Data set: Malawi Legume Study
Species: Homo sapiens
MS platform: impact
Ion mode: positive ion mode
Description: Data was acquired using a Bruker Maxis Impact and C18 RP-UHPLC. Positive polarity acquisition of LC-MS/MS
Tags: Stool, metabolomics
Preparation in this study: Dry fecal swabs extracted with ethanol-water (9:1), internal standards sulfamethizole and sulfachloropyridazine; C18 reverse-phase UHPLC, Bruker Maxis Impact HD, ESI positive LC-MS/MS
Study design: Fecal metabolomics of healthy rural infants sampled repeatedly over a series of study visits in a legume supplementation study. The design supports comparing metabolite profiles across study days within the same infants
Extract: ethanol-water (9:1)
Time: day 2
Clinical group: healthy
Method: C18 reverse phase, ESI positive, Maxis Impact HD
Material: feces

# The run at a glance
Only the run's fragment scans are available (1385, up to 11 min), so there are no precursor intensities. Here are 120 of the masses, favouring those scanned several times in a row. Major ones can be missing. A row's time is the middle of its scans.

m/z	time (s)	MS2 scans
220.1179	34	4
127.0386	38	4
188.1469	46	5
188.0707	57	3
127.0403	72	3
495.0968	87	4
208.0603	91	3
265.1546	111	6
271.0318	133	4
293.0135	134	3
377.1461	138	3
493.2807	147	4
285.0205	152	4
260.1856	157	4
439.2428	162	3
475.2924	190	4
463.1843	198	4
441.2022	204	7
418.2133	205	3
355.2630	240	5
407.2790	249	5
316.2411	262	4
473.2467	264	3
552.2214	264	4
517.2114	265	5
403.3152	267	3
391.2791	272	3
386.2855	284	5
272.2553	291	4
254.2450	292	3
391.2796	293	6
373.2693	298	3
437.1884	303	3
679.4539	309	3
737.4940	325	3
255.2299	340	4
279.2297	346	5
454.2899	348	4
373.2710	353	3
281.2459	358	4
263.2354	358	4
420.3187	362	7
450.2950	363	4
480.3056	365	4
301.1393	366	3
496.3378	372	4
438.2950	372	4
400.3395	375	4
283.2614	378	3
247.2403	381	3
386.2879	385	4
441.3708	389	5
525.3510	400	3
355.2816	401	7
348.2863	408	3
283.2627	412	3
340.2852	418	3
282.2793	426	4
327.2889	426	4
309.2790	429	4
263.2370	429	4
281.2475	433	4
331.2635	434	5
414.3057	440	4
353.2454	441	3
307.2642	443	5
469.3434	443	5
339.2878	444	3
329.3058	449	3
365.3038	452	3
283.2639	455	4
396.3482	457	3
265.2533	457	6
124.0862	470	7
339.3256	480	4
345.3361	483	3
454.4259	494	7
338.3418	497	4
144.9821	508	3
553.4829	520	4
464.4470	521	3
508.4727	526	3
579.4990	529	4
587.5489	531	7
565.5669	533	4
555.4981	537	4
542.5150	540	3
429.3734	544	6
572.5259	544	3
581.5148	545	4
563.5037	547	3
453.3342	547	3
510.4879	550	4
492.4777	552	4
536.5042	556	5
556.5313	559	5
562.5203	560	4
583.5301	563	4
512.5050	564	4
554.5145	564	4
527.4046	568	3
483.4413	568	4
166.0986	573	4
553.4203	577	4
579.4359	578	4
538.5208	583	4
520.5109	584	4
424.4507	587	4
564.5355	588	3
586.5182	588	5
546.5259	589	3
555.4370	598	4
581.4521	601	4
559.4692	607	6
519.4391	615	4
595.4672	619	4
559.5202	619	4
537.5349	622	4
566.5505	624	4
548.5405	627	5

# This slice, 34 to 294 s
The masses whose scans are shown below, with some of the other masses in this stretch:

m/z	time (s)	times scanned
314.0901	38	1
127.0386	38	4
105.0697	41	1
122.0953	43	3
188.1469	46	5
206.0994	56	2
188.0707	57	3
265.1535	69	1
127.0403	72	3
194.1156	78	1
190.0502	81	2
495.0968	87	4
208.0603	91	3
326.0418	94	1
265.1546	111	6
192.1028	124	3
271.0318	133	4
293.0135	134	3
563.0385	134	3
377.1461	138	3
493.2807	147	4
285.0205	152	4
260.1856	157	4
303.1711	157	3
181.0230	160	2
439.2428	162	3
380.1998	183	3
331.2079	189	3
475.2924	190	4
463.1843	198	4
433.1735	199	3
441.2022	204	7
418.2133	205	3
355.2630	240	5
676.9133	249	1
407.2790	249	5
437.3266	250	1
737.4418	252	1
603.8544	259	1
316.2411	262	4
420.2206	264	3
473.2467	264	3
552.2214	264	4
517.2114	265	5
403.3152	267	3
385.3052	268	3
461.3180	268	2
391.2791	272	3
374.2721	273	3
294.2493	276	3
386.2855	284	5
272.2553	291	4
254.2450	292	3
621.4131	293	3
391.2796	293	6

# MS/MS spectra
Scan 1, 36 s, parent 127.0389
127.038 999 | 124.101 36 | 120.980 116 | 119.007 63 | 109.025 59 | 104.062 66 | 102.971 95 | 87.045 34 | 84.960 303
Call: Likely inorganic or metal-containing ion. Estimated probability 0.80.

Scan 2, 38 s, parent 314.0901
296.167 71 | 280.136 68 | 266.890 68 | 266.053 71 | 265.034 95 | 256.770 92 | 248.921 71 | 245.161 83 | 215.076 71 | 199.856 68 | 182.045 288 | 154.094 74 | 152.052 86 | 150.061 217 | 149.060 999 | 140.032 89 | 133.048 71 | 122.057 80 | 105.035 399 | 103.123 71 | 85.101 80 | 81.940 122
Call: Small ions: 103.123 C5H15N2+, 85.101 C6H13+.

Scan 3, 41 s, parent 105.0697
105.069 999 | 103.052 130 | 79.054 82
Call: Composition C8H9+; not identified further. A better scan would help confirm this.

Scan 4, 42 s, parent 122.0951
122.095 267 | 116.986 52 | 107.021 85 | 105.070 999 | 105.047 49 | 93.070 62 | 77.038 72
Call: Best ion formula, uncertain: C8H12N+. Estimated probability 0.78.
Peak formulas, by exact mass:
  m/z 77.038 C6H5+
  m/z 93.070 C7H9+
  m/z 105.070 C8H9+
  m/z 122.095 C8H12N+ precursor

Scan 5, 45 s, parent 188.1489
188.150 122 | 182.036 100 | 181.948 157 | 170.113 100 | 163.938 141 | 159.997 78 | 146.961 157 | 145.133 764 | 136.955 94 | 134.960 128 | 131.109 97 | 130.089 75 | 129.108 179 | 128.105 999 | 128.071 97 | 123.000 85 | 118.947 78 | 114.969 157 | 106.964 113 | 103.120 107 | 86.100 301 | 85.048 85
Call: Not annotated.

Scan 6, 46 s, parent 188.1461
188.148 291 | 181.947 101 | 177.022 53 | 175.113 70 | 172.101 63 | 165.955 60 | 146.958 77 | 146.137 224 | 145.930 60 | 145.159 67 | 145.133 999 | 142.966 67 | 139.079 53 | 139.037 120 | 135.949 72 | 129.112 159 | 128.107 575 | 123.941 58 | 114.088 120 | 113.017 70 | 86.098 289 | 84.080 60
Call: Small ions: 84.080 C5H10N+.

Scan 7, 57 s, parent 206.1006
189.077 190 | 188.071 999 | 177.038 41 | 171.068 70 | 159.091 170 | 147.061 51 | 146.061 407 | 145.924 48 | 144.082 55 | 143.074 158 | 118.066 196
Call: Best ion formula, uncertain: C8H16NO5+. This spectrum alone may not be enough to confirm it. Much of the strong signal is not assigned to this ion.

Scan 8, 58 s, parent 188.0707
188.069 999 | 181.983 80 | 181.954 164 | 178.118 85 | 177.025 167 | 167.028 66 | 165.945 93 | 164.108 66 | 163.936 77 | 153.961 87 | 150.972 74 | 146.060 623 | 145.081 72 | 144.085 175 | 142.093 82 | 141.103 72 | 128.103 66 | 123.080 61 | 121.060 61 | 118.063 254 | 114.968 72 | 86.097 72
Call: Composition C11H10NO2+; not identified further.

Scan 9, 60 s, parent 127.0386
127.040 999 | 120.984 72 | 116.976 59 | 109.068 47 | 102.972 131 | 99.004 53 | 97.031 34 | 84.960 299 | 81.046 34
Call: Best ion formula, uncertain: C6H7O3+. A better scan would help confirm this.

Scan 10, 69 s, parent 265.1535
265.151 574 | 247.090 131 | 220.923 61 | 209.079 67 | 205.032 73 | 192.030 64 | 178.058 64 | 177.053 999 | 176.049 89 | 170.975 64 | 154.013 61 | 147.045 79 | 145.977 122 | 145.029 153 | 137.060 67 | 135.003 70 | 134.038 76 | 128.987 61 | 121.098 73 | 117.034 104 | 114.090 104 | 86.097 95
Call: Small ions: 86.097 C5H12N+. Candidate ion formulas, none certain: C14H21N2O3+ 0.23. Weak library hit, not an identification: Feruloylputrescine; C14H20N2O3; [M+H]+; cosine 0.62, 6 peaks.

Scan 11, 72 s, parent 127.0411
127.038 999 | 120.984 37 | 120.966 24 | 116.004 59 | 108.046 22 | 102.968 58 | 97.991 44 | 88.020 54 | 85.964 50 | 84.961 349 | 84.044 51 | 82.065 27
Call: Unknown.

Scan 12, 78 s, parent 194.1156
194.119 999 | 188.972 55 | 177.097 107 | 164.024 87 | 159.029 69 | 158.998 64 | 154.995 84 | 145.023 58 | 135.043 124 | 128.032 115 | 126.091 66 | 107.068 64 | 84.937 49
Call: Best ion formula, uncertain: C11H16NO2+. A better scan would help confirm this.

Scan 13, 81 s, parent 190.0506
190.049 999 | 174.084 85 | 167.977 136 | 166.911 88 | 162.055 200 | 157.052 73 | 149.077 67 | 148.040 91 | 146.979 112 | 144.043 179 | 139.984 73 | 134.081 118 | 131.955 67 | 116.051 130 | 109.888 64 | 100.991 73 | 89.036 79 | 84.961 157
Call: Likely formula C10H7NO3 ([M+H]+, ion C10H8NO3+).

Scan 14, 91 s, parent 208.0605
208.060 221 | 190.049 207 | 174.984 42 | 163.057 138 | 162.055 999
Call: Likely formula C10H9NO4 ([M+H]+, ion C10H10NO4+). A better scan would help confirm this. Estimated probability 0.92.
Peak formulas, by exact mass:
  m/z 162.055 C9H8NO2+
  m/z 190.049 C10H8NO3+
  m/z 208.060 C10H10NO4+ precursor

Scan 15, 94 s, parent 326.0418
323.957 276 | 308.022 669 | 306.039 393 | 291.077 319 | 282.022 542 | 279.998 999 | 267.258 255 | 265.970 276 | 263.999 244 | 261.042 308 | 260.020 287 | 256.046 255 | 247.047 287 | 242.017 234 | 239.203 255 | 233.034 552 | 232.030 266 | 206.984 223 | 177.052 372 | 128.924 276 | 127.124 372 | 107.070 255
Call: Precursor loses C2H6O to 279.998. Small ions: 107.070 C4H11O3+.

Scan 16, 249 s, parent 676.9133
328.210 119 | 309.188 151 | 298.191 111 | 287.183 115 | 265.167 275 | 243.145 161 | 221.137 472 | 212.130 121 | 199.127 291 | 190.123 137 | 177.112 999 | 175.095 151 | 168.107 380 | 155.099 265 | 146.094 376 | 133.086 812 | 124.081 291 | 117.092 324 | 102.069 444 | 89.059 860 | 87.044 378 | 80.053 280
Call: Small ions: 117.092 C6H13O2+, 89.059 C4H9O2+, 87.044 C4H7O2+. Commonly read as 89.059 (polyethylene glycol unit), though other structures fit.

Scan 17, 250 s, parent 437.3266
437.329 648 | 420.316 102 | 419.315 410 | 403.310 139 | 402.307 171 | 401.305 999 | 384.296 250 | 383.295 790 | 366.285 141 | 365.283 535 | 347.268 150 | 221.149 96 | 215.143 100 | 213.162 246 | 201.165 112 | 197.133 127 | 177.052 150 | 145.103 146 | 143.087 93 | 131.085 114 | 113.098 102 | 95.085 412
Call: Composition C26H45O5+; not identified further. Estimated probability 0.94. Class: Steroids and steroid derivatives.
Chance of each structure for C26H44O5 [M+H]+:
  5% CCOC(=O)CCC(C)C1CCC2C3C(O)C(O)C4CC(O)CCC4(C)C3CCC12C
  4% CCOC(=O)CCC(C)C1CCC2C3C(O)CC4CC(O)CCC4(C)C3CC(O)C12C
  3% CC(CC(O)C1CCO1)C1CCC2C3C(O)CC4CC(O)CCC4(C)C3CC(O)C12C
  88% other
Peak formulas, by exact mass:
  m/z 95.085 C7H11+
  m/z 131.085 C10H11+
  m/z 197.133 C15H17+
  m/z 213.162 C16H21+
  m/z 215.143 C15H19O+
  m/z 365.283 C26H37O+
  m/z 383.295 C26H39O2+
  m/z 401.305 C26H41O3+
  m/z 419.315 C26H43O4+
  m/z 437.329 C26H45O5+ precursor

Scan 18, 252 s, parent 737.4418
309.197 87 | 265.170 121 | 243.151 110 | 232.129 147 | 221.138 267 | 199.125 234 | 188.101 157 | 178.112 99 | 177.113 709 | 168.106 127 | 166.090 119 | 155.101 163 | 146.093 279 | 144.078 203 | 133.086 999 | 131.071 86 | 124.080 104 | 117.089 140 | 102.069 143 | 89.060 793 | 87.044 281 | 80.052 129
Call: Small ions: 89.060 C4H9O2+, 87.044 C4H7O2+. Commonly read as 89.060 (polyethylene glycol unit), though other structures fit.

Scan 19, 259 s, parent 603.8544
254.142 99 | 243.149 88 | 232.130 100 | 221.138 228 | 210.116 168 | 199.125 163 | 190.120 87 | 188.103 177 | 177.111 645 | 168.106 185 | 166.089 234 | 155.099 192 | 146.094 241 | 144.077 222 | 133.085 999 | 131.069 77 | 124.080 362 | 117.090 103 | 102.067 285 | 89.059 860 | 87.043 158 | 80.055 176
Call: Small ions: 89.059 C4H9O2+, 87.043 C4H7O2+. Commonly read as 89.059 (polyethylene glycol unit), though other structures fit.

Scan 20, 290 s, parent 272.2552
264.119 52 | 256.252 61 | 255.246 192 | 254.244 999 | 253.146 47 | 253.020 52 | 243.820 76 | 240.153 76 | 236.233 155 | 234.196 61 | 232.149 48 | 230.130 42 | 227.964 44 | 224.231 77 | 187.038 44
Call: Precursor loses H2O to 254.244, 2 H2O to 236.233.

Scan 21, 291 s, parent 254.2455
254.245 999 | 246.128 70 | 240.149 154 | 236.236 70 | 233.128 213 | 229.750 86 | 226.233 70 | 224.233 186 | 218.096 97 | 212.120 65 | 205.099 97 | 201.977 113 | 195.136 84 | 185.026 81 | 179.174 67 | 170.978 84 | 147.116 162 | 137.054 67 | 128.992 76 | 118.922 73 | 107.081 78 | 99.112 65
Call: Best ion formula, uncertain: C16H32NO+. A better scan would help confirm this.

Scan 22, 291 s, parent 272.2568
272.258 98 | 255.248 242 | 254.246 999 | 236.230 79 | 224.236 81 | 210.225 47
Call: Likely formula C16H33NO2 ([M+H]+, ion C16H34NO2+). A better scan would help confirm this. Estimated probability 0.72.
Peak formulas, by exact mass:
  m/z 224.236 C15H30N+
  m/z 254.246 C16H32NO+
  m/z 272.258 C16H34NO2+ precursor

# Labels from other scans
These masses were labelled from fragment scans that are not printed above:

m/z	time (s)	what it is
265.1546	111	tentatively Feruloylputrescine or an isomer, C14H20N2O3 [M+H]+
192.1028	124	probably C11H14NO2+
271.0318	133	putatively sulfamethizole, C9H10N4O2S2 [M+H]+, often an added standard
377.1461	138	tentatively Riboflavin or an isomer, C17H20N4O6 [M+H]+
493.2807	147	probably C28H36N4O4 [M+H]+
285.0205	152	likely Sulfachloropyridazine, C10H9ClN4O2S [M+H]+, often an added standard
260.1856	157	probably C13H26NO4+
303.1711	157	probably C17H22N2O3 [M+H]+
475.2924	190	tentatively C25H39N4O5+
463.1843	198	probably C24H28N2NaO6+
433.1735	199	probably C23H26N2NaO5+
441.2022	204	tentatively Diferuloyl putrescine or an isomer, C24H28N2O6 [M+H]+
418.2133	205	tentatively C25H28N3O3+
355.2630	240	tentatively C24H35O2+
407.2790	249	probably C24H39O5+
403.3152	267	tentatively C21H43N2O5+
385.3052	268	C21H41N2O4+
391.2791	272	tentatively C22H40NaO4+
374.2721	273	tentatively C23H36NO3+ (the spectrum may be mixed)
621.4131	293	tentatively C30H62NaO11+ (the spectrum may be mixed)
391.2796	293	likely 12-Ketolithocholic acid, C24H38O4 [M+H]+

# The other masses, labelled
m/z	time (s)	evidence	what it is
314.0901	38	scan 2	no label
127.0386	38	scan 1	probably an inorganic or metal-containing ion
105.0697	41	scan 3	probably C8H9+
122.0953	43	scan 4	tentatively C8H12N+
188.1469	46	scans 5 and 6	no label
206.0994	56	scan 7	tentatively C8H16NO5+ (the spectrum may be mixed)
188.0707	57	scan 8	probably C11H10NO2+
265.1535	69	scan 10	no label
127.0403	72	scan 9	tentatively C6H7O3+
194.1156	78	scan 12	tentatively C11H16NO2+
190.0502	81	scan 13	probably C10H7NO3 [M+H]+
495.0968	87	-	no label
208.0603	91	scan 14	probably C10H9NO4 [M+H]+
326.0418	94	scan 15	no label
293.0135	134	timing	probably [M+Na]+ of the molecule that gives 271.0318 (putatively sulfamethizole), often an added standard
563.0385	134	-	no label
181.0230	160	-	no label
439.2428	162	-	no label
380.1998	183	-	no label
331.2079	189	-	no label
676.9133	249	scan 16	no label
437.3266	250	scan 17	C26H45O5+
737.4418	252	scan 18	no label
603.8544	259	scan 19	no label
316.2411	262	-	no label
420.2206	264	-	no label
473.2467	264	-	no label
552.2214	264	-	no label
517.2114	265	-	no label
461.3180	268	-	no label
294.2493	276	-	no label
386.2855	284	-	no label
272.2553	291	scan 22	probably C16H33NO2 [M+H]+
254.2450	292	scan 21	tentatively C16H32NO+

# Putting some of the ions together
- At 133 s, 2 masses probably come from one molecule, putatively sulfamethizole (C9H10N4O2S2), often an added standard: 271.0318 [M+H]+ and 293.0135 [M+Na]+.